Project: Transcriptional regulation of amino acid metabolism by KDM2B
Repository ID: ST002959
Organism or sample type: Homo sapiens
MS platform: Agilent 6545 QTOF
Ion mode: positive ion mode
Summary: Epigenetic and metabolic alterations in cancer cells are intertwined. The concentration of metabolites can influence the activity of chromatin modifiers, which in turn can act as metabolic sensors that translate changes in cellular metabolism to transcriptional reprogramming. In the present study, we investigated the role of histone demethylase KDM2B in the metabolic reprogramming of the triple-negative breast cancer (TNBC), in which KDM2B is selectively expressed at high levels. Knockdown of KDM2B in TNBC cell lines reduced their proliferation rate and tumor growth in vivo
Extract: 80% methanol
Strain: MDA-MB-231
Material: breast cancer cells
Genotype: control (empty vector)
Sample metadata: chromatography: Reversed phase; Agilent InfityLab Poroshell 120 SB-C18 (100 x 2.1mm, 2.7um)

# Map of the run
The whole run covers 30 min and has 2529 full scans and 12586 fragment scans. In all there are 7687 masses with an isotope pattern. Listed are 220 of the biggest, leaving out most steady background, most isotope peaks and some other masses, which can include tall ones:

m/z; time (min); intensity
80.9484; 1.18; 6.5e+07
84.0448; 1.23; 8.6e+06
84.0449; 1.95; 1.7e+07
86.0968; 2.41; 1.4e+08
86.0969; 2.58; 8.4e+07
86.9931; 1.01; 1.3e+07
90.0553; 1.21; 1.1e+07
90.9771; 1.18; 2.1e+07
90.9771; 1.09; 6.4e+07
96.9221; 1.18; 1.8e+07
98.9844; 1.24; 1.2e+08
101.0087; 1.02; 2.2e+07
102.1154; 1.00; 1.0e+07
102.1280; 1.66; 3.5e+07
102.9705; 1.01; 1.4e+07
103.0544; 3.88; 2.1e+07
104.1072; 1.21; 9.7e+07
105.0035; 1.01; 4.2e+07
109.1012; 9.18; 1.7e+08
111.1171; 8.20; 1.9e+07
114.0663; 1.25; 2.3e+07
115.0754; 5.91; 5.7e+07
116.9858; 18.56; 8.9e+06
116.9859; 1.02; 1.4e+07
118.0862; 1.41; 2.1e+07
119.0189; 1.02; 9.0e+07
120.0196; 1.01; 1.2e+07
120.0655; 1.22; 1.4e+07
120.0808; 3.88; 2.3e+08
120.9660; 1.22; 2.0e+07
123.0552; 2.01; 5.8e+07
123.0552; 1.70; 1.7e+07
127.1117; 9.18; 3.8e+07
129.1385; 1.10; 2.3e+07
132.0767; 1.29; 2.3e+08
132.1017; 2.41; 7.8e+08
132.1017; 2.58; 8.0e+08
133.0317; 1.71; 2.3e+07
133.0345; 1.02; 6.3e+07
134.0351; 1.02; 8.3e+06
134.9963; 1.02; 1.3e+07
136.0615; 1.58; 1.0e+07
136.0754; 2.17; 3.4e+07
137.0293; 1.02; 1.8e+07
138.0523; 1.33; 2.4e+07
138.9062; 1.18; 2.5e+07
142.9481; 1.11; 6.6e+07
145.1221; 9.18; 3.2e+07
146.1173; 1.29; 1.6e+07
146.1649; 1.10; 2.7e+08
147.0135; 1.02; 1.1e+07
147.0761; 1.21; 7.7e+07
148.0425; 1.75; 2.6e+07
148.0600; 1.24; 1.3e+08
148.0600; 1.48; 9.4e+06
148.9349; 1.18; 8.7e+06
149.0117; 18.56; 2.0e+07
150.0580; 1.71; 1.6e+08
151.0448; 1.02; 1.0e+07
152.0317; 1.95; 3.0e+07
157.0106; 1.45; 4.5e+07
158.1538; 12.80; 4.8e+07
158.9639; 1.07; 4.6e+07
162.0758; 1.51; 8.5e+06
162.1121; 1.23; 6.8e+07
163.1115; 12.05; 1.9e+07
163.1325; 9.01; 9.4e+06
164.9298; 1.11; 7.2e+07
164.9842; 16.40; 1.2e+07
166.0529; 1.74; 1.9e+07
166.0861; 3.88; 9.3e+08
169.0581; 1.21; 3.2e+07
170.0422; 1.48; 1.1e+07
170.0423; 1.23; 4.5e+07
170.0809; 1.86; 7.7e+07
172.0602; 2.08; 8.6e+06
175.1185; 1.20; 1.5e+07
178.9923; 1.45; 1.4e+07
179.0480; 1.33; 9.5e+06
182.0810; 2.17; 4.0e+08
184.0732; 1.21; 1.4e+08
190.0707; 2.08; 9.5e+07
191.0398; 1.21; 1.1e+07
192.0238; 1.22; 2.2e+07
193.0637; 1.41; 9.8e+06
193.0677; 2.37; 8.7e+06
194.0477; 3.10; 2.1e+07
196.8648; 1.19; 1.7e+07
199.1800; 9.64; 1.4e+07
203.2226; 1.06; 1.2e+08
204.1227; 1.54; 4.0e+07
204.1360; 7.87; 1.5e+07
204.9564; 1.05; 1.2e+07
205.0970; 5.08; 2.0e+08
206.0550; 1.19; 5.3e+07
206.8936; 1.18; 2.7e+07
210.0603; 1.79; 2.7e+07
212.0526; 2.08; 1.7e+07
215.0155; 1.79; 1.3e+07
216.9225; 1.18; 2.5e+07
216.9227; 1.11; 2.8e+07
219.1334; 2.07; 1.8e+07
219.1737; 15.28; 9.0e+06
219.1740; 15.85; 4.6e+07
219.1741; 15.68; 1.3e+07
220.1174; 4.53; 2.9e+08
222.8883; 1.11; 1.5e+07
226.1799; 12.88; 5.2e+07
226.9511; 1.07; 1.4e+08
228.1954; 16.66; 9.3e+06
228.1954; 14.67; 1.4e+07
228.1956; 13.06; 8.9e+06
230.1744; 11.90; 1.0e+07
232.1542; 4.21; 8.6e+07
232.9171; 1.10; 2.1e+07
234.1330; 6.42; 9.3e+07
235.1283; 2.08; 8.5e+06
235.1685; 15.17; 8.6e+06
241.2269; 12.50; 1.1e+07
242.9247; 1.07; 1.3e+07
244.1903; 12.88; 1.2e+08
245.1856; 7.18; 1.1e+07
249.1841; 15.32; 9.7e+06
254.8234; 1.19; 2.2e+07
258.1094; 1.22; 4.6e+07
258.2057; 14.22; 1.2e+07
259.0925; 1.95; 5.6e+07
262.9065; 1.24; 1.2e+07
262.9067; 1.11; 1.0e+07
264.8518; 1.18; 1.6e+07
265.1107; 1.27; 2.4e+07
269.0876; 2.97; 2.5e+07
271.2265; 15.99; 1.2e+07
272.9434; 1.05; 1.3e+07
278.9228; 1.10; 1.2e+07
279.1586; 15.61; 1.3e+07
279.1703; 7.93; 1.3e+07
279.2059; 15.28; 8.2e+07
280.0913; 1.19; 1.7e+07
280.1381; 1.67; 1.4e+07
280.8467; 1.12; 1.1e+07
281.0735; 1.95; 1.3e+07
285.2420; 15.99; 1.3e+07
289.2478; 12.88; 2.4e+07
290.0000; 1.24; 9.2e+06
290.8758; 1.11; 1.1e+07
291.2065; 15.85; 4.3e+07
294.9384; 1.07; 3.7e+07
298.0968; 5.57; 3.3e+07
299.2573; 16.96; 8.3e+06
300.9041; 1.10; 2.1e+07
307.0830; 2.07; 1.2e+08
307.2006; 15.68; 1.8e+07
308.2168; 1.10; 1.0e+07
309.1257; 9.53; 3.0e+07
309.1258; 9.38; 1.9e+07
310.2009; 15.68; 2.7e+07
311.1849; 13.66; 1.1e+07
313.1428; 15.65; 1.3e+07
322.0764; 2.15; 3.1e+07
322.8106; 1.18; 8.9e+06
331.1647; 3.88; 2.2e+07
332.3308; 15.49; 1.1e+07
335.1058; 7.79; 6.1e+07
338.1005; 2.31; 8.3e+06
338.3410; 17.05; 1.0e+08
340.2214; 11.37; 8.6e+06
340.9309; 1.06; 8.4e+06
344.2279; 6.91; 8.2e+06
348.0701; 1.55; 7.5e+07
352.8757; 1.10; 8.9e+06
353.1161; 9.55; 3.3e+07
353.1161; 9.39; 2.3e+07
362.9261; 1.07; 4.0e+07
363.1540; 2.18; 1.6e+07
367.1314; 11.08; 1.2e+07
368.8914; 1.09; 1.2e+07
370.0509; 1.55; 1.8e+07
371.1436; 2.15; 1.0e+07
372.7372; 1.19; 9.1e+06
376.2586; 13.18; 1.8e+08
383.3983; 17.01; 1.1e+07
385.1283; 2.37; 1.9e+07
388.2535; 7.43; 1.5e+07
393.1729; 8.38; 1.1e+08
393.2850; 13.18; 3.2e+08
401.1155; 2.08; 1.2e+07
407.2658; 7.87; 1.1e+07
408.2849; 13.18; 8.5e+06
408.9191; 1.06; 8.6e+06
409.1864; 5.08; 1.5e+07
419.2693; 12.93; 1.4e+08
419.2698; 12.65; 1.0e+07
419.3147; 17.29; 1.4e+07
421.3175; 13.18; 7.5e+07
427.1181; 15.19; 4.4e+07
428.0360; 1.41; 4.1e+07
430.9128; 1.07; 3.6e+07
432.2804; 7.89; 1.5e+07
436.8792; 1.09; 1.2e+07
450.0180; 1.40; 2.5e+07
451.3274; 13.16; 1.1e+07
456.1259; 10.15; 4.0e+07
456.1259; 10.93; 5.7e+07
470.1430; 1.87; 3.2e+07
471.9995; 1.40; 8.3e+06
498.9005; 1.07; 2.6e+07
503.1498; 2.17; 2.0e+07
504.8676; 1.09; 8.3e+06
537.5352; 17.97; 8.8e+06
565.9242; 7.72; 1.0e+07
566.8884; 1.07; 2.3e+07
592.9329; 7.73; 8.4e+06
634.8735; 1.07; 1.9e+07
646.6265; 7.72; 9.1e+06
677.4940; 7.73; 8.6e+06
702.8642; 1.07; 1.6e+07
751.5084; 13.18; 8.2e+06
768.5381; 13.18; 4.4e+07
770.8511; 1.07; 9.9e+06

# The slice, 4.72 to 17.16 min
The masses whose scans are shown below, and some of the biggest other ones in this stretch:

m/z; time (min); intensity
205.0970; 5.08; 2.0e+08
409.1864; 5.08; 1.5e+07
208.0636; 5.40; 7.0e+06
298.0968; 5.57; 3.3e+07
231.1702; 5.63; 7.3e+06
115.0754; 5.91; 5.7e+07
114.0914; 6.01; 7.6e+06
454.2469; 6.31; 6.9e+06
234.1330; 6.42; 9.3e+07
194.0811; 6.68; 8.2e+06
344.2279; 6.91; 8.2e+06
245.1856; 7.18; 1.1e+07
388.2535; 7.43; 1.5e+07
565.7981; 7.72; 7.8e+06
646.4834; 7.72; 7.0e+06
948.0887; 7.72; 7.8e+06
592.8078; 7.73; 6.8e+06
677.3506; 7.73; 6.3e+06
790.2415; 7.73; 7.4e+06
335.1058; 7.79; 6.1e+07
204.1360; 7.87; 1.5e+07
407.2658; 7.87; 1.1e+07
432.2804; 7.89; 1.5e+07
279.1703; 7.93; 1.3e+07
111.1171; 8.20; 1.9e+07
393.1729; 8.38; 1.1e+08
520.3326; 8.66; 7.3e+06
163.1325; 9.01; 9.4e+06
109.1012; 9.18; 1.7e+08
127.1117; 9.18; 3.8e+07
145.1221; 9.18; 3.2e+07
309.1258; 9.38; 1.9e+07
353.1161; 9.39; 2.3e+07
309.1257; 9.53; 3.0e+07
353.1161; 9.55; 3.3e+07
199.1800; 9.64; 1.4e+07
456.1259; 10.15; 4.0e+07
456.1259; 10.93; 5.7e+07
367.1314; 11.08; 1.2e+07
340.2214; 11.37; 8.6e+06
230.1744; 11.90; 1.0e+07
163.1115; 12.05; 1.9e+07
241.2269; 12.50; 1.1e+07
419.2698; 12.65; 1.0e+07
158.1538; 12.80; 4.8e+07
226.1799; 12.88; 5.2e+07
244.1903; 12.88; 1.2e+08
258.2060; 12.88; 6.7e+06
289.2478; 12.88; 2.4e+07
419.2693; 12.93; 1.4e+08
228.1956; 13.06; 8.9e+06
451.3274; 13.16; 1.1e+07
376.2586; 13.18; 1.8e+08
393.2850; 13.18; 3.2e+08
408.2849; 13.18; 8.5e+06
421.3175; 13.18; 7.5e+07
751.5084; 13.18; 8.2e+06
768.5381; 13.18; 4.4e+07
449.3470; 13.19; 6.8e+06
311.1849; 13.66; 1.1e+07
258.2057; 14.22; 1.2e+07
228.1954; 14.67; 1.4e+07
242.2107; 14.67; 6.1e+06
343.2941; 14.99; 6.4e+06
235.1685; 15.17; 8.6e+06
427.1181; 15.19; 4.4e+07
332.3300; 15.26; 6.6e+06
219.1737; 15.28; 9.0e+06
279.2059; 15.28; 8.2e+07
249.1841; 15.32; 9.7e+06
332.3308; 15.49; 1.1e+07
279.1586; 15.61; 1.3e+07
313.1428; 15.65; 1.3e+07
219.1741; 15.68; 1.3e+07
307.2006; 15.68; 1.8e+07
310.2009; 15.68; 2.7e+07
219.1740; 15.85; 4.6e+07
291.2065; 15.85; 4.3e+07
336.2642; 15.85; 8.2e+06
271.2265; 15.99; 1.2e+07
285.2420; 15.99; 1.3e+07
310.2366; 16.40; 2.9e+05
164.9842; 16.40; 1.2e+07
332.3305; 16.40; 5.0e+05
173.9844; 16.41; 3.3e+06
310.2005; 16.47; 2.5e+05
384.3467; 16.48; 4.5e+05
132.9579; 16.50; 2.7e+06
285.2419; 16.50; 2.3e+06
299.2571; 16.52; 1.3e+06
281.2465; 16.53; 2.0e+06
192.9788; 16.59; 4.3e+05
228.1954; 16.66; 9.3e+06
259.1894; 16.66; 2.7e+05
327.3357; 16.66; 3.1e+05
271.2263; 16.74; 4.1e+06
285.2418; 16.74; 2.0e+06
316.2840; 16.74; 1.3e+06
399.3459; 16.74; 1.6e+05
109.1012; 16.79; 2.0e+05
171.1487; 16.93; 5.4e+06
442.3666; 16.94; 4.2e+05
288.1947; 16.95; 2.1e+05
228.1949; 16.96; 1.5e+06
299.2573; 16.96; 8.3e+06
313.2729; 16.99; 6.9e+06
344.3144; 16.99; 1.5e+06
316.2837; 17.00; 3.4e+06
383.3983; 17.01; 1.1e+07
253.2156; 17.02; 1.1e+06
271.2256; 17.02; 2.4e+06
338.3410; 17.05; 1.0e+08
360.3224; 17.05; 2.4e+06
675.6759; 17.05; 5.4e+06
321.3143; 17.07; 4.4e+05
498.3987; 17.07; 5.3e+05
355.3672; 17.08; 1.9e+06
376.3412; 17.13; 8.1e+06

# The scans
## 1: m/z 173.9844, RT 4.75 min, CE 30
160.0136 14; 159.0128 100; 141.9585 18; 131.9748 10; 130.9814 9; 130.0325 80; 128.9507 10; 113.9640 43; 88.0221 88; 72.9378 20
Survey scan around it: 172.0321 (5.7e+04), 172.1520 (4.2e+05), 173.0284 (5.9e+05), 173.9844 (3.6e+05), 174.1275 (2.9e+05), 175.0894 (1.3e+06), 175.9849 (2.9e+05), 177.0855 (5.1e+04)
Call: Likely inorganic or metal-containing ion.

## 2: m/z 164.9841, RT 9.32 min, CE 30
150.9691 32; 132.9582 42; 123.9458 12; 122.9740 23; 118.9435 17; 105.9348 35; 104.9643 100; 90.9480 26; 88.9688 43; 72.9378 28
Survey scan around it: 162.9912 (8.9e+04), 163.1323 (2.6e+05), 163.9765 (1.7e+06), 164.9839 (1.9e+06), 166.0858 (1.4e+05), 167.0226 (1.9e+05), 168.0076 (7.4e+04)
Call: Likely inorganic or metal-containing ion.

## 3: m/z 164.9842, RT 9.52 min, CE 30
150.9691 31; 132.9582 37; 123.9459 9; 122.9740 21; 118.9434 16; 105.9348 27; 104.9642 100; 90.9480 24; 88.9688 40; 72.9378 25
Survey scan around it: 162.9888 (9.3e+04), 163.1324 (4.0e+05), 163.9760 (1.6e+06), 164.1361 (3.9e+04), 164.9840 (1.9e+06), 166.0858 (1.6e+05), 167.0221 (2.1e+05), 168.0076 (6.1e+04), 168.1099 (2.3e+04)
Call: Likely inorganic or metal-containing ion.

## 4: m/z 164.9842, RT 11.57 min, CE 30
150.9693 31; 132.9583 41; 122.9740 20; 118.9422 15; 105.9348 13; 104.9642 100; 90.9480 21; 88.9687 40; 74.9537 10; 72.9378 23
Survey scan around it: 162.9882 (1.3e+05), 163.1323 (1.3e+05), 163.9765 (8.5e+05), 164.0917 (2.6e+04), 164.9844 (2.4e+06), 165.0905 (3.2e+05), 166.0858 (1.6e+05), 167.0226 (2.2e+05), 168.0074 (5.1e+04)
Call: Likely inorganic or metal-containing ion.

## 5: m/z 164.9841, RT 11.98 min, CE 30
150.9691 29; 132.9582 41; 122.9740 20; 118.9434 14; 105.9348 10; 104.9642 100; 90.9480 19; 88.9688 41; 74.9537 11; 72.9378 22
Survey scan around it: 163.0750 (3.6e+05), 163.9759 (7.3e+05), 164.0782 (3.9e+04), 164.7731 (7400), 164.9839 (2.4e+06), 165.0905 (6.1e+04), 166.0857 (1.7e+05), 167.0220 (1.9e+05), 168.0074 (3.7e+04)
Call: Likely inorganic or metal-containing ion.

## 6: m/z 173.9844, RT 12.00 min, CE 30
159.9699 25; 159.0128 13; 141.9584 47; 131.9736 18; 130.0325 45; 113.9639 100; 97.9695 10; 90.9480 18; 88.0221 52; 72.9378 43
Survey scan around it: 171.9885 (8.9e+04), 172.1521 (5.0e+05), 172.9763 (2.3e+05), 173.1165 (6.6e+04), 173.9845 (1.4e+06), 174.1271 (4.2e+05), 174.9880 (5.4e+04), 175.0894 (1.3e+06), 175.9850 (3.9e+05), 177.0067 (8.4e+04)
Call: Likely inorganic or metal-containing ion.

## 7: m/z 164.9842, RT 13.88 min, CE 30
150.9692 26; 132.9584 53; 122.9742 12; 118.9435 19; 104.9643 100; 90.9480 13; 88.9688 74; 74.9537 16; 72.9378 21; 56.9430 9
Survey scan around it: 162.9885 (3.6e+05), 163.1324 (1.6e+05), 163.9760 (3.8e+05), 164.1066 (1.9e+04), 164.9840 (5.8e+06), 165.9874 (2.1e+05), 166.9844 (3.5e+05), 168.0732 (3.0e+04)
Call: Likely inorganic or metal-containing ion.

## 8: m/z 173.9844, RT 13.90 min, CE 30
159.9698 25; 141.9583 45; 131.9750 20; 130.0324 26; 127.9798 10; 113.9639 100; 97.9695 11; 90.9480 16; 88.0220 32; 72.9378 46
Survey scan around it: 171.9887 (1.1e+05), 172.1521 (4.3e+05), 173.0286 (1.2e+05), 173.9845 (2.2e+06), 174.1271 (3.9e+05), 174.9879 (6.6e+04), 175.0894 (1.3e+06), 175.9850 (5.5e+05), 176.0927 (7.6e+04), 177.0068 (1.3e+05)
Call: Likely inorganic or metal-containing ion.

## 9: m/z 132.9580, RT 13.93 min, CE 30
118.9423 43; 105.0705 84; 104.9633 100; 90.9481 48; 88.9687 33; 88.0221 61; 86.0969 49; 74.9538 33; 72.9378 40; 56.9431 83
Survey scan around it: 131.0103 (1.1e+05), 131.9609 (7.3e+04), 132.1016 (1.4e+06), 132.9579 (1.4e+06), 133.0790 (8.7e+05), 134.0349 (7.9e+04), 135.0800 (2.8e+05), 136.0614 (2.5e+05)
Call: Likely inorganic or metal-containing ion.

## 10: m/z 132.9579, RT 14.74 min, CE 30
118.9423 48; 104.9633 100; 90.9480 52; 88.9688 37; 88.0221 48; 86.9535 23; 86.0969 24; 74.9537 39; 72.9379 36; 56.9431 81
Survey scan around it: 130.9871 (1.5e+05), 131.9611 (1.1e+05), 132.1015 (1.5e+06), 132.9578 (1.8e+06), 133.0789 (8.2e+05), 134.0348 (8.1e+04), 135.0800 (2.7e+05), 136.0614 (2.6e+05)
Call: Likely inorganic or metal-containing ion.

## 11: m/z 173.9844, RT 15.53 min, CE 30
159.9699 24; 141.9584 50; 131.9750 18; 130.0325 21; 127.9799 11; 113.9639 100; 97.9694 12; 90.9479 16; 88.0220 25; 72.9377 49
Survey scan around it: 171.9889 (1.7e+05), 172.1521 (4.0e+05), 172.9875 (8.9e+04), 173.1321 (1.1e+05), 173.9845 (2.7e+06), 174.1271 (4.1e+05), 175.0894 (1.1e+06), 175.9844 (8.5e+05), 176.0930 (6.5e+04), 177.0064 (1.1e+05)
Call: Likely inorganic or metal-containing ion.

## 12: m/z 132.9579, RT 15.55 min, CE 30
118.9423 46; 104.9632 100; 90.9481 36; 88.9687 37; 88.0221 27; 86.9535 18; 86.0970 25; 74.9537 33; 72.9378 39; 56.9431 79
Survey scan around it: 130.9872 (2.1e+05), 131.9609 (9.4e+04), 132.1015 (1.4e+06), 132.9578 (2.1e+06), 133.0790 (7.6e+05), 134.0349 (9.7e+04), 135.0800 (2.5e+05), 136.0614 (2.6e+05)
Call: Likely inorganic or metal-containing ion.

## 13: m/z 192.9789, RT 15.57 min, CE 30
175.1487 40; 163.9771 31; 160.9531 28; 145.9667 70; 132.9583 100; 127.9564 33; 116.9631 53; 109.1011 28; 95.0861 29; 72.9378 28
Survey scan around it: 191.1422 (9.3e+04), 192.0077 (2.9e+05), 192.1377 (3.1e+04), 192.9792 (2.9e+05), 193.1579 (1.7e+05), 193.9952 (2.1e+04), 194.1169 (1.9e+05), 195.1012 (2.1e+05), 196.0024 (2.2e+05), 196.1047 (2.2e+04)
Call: Likely inorganic or metal-containing ion.

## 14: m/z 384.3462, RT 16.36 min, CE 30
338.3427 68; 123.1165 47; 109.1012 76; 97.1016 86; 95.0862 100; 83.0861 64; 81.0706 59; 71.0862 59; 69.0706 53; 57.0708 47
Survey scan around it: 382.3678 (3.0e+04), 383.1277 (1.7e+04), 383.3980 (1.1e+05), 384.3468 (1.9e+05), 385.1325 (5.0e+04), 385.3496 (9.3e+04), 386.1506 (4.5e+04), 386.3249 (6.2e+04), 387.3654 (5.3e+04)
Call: Ion formula C23H46NO3+; adduct and structure open.

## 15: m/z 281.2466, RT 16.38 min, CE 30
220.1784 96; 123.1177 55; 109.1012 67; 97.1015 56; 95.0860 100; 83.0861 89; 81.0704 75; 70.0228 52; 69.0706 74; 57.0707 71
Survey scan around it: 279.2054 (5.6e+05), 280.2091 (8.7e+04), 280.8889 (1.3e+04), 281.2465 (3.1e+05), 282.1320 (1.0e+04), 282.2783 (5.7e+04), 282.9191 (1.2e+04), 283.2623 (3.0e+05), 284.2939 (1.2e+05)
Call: Ion formula C18H33O2+; adduct and structure open.

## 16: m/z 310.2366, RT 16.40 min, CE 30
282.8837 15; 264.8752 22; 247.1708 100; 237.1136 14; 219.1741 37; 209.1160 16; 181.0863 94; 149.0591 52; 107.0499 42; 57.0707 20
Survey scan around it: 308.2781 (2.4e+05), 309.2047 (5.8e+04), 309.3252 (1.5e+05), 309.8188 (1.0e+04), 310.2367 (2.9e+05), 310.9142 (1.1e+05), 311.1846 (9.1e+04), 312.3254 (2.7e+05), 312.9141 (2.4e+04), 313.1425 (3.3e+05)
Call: C18H32NO3+; most likely C18H28O3 as [M+NH4]+. No structure assigned.

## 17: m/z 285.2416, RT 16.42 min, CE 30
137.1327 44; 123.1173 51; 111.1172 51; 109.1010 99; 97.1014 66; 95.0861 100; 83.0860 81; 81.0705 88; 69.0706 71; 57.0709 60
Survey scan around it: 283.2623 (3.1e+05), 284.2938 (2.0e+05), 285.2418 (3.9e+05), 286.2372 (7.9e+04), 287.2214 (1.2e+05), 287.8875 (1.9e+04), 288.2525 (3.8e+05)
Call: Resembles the [M+H]+ spectrum of FA 18:2;O (m/z 297.2424); the precursor differs by -C. Formula C17H32O3, [M+H]+. The formula is firmer than the structure.

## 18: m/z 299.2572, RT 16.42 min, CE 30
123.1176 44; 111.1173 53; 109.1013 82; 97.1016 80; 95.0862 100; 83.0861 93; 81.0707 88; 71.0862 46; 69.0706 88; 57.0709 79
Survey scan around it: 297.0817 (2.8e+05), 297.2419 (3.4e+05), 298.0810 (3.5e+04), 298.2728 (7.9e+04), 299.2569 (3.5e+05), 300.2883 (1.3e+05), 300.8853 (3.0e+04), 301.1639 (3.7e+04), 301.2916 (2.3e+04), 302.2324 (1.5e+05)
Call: Ion formula C18H35O3+; adduct and structure open.

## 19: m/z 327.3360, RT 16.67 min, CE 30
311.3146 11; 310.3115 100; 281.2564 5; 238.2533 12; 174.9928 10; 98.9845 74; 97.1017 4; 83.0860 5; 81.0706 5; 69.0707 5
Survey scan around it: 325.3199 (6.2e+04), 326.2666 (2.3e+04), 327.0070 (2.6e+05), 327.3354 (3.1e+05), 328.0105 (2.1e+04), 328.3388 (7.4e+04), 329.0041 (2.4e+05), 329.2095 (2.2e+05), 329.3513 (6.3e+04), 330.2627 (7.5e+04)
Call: Ion formula C20H43N2O+; adduct and structure open. May be an in-source fragment.

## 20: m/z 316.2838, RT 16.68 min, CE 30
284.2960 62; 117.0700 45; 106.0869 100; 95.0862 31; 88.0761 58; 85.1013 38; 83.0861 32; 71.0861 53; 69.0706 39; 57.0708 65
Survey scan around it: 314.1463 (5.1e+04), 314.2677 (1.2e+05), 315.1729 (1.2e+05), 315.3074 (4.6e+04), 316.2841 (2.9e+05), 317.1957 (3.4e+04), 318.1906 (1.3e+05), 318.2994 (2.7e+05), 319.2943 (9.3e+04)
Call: Ion formula C18H38NO3+; adduct and structure open.

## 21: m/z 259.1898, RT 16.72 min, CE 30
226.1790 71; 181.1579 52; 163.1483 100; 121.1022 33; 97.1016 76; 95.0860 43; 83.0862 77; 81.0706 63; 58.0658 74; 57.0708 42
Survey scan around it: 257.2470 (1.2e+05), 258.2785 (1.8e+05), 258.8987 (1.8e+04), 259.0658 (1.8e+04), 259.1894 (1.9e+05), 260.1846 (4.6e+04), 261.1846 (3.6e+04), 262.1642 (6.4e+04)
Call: C14H27O4+; most likely C14H26O4 as [M+H]+. No structure assigned.

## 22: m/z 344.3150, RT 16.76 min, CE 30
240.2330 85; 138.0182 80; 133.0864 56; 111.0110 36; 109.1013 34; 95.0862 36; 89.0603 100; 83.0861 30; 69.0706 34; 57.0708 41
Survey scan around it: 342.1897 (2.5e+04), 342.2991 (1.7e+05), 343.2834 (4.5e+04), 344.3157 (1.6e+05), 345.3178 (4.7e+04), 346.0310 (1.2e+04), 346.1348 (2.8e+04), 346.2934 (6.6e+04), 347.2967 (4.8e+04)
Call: Ion formula C20H42NO3+; adduct and structure open.

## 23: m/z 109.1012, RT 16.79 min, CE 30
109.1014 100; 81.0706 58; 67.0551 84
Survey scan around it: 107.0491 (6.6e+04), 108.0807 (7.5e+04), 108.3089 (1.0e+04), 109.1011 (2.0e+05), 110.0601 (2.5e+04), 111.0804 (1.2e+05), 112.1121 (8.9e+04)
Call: Ion formula C8H13+; adduct and structure open.

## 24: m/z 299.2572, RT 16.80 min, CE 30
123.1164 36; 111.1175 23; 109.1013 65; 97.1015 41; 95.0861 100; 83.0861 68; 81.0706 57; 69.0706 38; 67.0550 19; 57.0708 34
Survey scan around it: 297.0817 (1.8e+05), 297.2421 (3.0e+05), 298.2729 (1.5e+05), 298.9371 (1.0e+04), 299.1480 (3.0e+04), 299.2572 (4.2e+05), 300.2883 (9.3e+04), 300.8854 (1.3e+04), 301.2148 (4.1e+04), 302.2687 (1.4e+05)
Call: Ion formula C18H35O3+; adduct and structure open.

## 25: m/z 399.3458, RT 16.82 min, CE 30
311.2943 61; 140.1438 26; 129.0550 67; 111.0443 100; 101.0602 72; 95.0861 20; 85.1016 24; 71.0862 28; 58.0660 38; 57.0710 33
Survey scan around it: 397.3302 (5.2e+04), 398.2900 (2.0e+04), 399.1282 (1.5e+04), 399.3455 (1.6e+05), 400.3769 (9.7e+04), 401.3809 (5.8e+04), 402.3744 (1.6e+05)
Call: C24H47O4+; most likely C24H46O4 as [M+H]+. No structure assigned. Likely class: Fatty Acyls.
Chance of each structure for C24H46O4 [M+H]+: 6-octadecoxy-6-oxohexanoic acid, CCCCCCCCCCCCCCCCCCOC(=O)CCCCC(=O)O, p=0.08; 6-(16-methylheptadecoxy)-6-oxohexanoic acid, CC(C)CCCCCCCCCCCCCCCOC(=O)CCCCC(=O)O, p=0.06; other, p=0.86

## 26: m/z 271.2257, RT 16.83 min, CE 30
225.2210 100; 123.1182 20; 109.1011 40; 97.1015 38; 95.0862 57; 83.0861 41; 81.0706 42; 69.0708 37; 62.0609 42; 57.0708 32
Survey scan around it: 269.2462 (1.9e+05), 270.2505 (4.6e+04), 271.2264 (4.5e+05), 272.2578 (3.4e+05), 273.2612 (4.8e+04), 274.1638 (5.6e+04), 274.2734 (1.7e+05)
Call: C16H31O3+; most likely C16H30O3 as [M+H]+. No structure assigned. Likely class: Fatty Acyls.
Chance of each structure for C16H30O3 [M+H]+: 5-Oxohexadecanoic acid, CCCCCCCCCCCC(=O)CCCC(=O)O, p=0.38; other, p=0.62

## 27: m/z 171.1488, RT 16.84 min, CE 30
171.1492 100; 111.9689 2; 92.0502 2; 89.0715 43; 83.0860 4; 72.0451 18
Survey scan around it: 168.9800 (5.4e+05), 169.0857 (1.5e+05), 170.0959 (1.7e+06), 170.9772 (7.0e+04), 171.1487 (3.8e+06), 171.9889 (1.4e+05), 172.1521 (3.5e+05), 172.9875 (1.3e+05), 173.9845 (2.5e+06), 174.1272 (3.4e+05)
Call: Ion formula C9H19N2O+; adduct and structure open.

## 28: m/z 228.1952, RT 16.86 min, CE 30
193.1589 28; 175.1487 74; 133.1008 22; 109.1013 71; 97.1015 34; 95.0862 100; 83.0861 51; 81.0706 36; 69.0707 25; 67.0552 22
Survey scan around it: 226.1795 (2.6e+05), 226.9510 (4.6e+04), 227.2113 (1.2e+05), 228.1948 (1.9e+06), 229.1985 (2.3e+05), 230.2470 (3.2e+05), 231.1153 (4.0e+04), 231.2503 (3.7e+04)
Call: Ion formula C13H26NO2+; adduct and structure open. Likely class: Fatty Acyls.

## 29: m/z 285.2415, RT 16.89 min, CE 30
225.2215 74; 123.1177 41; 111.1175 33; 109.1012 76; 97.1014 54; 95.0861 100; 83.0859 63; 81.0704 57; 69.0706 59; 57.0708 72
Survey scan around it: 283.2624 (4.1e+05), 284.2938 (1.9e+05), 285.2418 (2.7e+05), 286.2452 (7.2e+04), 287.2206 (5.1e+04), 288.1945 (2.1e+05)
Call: Ion formula C17H33O3+; adduct and structure open.

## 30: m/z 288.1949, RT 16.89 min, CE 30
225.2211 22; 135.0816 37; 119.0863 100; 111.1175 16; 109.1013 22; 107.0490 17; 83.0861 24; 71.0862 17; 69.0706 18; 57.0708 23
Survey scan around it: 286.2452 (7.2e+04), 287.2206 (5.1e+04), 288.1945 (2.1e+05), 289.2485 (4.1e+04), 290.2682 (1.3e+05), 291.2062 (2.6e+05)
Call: C18H26NO2+; most likely C18H22O2 as [M+NH4]+. No structure assigned.
Chance of each structure for C18H22O2 [M+NH4]+: Dicumyl peroxide, CC(C)(OOC(C)(C)c1ccccc1)c1ccccc1, p=0.12; other, p=0.88

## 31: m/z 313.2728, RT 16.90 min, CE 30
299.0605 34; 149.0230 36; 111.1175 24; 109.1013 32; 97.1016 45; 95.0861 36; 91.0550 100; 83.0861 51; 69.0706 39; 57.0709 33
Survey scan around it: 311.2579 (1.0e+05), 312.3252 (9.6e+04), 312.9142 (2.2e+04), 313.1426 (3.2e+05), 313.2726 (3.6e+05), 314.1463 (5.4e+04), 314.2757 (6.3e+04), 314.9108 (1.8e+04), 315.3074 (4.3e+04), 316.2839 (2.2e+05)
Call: Ion formula C19H37O3+; adduct and structure open. Likely class: Fatty Acyls.
Chance of each structure for C19H36O3 [M+H]+: CCCCCCCCC1OC1CCCCCCCC(=O)OC, p=0.11; other, p=0.89

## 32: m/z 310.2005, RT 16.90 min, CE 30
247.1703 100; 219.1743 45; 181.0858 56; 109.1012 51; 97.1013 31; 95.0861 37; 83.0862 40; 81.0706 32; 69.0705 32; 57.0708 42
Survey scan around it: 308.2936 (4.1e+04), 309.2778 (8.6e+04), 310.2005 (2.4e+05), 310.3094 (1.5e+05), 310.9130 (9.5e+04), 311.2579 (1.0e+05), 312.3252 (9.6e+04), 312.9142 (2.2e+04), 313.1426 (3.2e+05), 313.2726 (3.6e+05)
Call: C17H28NO4+; most likely C17H24O4 as [M+NH4]+. No structure assigned.

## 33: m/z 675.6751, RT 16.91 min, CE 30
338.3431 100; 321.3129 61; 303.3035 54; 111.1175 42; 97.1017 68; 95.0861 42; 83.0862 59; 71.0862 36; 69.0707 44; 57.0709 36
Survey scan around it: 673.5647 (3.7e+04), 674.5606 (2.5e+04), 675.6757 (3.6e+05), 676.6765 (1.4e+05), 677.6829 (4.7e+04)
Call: Ion formula C44H87N2O2+; adduct and structure open. Likely class: Fatty Acyls.

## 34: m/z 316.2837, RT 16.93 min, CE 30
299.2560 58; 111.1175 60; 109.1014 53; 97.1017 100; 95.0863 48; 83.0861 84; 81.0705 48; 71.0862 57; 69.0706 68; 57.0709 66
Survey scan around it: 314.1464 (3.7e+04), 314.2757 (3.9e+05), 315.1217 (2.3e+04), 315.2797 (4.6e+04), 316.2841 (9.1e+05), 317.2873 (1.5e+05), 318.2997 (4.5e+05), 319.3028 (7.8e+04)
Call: Ion formula C18H38NO3+; adduct and structure open.

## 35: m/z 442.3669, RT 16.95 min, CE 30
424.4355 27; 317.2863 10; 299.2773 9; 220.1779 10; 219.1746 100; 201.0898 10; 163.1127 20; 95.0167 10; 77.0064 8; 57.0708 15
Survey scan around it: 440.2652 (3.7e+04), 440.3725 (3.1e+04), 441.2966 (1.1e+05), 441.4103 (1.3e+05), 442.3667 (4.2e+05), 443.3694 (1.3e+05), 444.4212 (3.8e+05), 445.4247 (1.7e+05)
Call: C29H48NO2+; most likely C29H44O2 as [M+NH4]+. No structure assigned.
Chance of each structure for C29H44O2 [M+NH4]+: Antioxidant 702, CC(C)(C)c1cc(Cc2cc(C(C)(C)C)c(O)c(C(C)(C)C)c2)cc(C(C)(C)C)c1O, p=0.14; CC(C)(C)c1cc(Cc2cc(C(C)(C)C)cc(C(C)(C)C)c2O)c(O)c(C(C)(C)C)c1, p=0.14; other, p=0.72

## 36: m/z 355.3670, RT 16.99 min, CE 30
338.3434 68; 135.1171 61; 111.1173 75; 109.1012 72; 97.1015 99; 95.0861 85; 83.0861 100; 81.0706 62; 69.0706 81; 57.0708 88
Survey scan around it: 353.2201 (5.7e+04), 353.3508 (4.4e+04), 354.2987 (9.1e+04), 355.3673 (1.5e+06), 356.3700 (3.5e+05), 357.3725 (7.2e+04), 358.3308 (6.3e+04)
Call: Losses from the precursor: NH3 to 338.3434. A weak lead: FA 22:1 amide, C22H43NO, [M+NH4]+.

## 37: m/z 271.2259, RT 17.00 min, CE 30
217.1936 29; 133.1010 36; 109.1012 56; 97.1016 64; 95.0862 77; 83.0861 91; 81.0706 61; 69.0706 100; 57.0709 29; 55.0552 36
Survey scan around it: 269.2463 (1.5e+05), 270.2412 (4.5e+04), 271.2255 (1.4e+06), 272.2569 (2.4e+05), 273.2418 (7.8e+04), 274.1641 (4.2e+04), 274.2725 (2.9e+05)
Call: Ion formula C16H31O3+; adduct and structure open.

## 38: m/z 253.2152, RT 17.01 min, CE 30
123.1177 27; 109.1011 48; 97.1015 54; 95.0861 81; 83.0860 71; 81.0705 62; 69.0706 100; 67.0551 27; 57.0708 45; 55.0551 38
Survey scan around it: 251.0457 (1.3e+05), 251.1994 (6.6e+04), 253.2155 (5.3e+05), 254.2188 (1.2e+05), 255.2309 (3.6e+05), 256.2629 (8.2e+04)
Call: Ion formula C16H29O2+; adduct and structure open. Likely class: Fatty Acyls.

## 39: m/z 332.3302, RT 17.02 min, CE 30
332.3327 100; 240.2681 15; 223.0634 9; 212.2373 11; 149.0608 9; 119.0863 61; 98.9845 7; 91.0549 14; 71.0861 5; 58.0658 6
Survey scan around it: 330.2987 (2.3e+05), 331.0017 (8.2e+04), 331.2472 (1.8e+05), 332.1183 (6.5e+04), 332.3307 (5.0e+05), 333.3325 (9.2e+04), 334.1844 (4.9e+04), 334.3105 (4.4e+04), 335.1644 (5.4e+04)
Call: Ion formula C23H42N+; adduct and structure open.

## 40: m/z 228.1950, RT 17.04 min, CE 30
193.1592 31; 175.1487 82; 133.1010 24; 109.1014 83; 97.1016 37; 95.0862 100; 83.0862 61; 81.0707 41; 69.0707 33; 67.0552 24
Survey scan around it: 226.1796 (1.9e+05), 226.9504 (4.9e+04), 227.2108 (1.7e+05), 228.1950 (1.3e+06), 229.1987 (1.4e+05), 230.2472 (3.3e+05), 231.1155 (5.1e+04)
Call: Ion formula C13H26NO2+; adduct and structure open.

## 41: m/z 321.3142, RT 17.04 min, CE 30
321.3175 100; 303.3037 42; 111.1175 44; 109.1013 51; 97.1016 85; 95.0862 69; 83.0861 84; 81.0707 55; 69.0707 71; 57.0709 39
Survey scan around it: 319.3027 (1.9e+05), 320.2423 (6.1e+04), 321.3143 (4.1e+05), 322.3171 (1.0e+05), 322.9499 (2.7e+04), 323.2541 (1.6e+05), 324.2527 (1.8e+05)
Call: Appears at about the same time as scan 36, and together they fit one molecule, C22H43NO, as [M+NH4]+ there and [M+H-NH3]+ here. So this ion is probably C22H41O+.

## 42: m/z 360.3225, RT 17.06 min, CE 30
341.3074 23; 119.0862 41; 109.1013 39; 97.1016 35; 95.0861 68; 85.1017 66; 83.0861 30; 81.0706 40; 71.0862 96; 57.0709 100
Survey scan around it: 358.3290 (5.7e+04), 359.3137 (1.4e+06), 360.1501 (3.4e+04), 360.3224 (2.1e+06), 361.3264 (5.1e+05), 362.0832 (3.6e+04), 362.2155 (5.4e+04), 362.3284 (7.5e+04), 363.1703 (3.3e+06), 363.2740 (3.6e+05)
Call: Elutes with scan 36, and together they fit one molecule, C22H43NO, as [M+NH4]+ there and [M+Na]+ here. A weak lead: FA 22:1 amide, C22H43NO, [M+Na]+. Another ion of the same compound would help confirm this.

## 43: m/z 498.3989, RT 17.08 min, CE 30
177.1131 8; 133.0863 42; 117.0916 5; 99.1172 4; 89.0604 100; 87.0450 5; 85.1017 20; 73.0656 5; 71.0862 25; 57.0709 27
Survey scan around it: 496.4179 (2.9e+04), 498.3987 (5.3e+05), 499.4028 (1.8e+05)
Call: C25H56NO8+; most likely C25H52O8 as [M+NH4]+. No structure assigned. Likely class: Organooxygen compounds.
Chance of each structure for C25H52O8 [M+NH4]+: CCCCCCCCCCCOCCOCCOCCOCCOCCOCCOCCO, p=0.47; other, p=0.53

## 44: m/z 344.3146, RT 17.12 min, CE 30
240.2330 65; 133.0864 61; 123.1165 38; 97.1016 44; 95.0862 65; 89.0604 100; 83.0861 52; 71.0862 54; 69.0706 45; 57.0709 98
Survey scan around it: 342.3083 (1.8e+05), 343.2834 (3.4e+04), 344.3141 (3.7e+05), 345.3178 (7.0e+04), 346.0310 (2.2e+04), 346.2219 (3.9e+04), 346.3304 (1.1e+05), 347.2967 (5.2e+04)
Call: Ion formula C20H42NO3+; adduct and structure open.

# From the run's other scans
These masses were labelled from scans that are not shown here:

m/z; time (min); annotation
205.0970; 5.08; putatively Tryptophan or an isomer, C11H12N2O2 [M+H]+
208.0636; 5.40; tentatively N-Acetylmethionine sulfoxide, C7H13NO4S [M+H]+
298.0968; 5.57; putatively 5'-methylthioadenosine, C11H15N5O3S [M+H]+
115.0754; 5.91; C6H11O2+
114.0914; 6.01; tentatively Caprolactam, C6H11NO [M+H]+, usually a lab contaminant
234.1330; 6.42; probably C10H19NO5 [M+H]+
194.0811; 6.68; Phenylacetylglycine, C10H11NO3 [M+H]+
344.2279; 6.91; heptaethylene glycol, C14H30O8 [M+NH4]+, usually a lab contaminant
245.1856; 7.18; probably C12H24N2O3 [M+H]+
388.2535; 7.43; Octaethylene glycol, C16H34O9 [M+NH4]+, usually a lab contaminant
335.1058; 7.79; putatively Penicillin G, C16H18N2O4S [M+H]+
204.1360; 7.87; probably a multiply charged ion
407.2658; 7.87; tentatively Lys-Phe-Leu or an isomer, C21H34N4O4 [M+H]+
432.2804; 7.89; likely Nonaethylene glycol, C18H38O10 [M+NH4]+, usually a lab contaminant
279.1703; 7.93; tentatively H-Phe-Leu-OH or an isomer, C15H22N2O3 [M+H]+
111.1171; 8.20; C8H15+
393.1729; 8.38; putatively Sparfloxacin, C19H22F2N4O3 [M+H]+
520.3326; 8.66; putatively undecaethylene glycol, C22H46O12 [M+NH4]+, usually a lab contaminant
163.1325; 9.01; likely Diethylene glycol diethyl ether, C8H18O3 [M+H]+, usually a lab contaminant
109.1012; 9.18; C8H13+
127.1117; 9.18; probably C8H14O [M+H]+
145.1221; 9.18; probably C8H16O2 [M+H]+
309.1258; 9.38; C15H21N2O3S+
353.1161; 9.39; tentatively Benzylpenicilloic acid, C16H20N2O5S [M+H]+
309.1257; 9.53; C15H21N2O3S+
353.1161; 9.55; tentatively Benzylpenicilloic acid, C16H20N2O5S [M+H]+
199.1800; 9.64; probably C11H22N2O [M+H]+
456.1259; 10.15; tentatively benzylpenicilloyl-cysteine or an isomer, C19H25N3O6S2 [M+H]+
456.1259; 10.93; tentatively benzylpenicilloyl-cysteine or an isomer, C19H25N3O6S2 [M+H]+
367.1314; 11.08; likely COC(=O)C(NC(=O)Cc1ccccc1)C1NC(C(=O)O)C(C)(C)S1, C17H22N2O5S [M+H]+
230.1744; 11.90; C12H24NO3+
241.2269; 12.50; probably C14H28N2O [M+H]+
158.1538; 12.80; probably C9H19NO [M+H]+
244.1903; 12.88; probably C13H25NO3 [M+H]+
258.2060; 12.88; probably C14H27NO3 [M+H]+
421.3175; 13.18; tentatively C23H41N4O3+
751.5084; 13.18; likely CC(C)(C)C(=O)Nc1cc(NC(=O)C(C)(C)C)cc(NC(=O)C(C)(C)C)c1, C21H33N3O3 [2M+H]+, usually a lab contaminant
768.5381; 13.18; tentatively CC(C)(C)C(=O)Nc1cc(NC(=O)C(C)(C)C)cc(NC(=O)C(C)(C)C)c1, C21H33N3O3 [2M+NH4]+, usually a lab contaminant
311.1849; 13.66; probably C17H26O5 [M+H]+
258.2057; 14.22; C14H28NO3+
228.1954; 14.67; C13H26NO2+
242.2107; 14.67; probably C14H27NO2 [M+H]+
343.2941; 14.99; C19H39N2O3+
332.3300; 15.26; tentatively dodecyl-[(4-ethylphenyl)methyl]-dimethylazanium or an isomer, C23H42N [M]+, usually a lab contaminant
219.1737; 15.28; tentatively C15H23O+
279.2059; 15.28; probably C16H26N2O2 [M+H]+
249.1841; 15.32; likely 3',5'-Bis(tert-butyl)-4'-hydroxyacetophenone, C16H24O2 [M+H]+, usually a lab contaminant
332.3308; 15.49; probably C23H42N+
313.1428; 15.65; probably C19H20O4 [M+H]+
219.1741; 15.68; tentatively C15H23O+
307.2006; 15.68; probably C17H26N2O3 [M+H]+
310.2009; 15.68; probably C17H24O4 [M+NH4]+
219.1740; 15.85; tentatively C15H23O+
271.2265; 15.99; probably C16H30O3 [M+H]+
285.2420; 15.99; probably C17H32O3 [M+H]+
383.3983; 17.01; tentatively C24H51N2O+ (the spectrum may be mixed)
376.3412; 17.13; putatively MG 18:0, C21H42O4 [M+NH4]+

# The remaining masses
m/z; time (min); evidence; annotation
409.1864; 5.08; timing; probably [2M+H]+ of the molecule that gives 205.0970 (putatively Tryptophan or an isomer)
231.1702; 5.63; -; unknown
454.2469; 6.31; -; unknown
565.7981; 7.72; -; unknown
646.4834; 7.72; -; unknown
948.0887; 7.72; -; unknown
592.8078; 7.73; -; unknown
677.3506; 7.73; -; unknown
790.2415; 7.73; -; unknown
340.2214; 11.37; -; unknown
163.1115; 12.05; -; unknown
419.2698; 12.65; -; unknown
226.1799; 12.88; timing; probably [M+H-H2O]+ of the molecule that gives 244.1903 (C13H25NO3)
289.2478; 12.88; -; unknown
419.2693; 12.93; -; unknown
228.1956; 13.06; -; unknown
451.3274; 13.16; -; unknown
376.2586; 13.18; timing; probably [M+H]+ of the molecule that gives 751.5084 (C21H33N3O3), usually a lab contaminant
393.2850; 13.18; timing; probably [M+NH4]+ of the molecule that gives 751.5084 (C21H33N3O3), usually a lab contaminant
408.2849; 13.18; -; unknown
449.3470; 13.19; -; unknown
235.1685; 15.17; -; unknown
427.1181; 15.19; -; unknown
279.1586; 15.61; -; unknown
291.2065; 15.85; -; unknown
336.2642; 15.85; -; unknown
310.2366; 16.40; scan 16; probably C18H28O3 [M+NH4]+
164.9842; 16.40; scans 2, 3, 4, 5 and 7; probably an inorganic or metal-containing ion
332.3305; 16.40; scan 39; C23H42N+
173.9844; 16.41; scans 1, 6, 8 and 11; probably an inorganic or metal-containing ion
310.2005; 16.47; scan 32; probably C17H24O4 [M+NH4]+
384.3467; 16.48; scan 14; C23H46NO3+
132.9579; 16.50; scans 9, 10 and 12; probably an inorganic or metal-containing ion
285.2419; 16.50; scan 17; probably C17H32O3 [M+H]+
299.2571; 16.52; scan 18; C18H35O3+
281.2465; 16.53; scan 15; C18H33O2+
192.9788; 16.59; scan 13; probably an inorganic or metal-containing ion
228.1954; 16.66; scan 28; C13H26NO2+
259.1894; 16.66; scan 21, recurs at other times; probably C14H26O4 [M+H]+ (perhaps background, or a peak's tail)
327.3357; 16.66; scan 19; C20H43N2O+
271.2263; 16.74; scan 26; probably C16H30O3 [M+H]+
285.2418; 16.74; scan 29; C17H33O3+
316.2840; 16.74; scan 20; C18H38NO3+
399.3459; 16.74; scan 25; probably C24H46O4 [M+H]+
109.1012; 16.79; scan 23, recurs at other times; C8H13+ (perhaps background, or a peak's tail)
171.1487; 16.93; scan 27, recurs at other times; C9H19N2O+ (perhaps background, or a peak's tail)
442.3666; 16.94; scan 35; probably C29H44O2 [M+NH4]+
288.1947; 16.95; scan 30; probably C18H22O2 [M+NH4]+
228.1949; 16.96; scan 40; C13H26NO2+
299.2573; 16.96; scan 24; C18H35O3+
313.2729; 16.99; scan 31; C19H37O3+
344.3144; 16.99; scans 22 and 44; C20H42NO3+
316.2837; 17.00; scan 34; C18H38NO3+
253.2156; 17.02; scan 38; C16H29O2+
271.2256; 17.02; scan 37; C16H31O3+
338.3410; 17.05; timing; probably [M+H]+ of the molecule that gives 360.3224 (tentatively FA 22:1 amide), usually a lab contaminant
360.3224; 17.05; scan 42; tentatively FA 22:1 amide, C22H43NO [M+Na]+, usually a lab contaminant
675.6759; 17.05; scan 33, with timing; probably [2M+H]+ of the molecule that gives 360.3224 (tentatively FA 22:1 amide), usually a lab contaminant
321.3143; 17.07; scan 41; C22H41O+
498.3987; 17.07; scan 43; probably C25H52O8 [M+NH4]+
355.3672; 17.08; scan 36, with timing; probably [M+NH4]+ of the molecule that gives 360.3224 (tentatively FA 22:1 amide), usually a lab contaminant

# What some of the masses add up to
- At 5.08 min, 2 masses probably come from one molecule, putatively Tryptophan or an isomer (C11H12N2O2): 205.0970 [M+H]+ and 409.1864 [2M+H]+.
- At 12.88 min, 2 masses probably come from one molecule, C13H25NO3: 244.1903 [M+H]+ and 226.1799 [M+H-H2O]+.
- At 13.18 min, 3 masses probably come from one molecule, likely CC(C)(C)C(=O)Nc1cc(NC(=O)C(C)(C)C)cc(NC(=O)C(C)(C)C)c1 (C21H33N3O3), usually a lab contaminant: 751.5084 [2M+H]+, 376.2586 [M+H]+ and 393.2850 [M+NH4]+.
- At 17.05 min, 4 masses probably come from one molecule, tentatively FA 22:1 amide (C22H43NO), usually a lab contaminant: 360.3224 [M+Na]+, 338.3410 [M+H]+, 355.3672 [M+NH4]+ and 675.6759 [2M+H]+.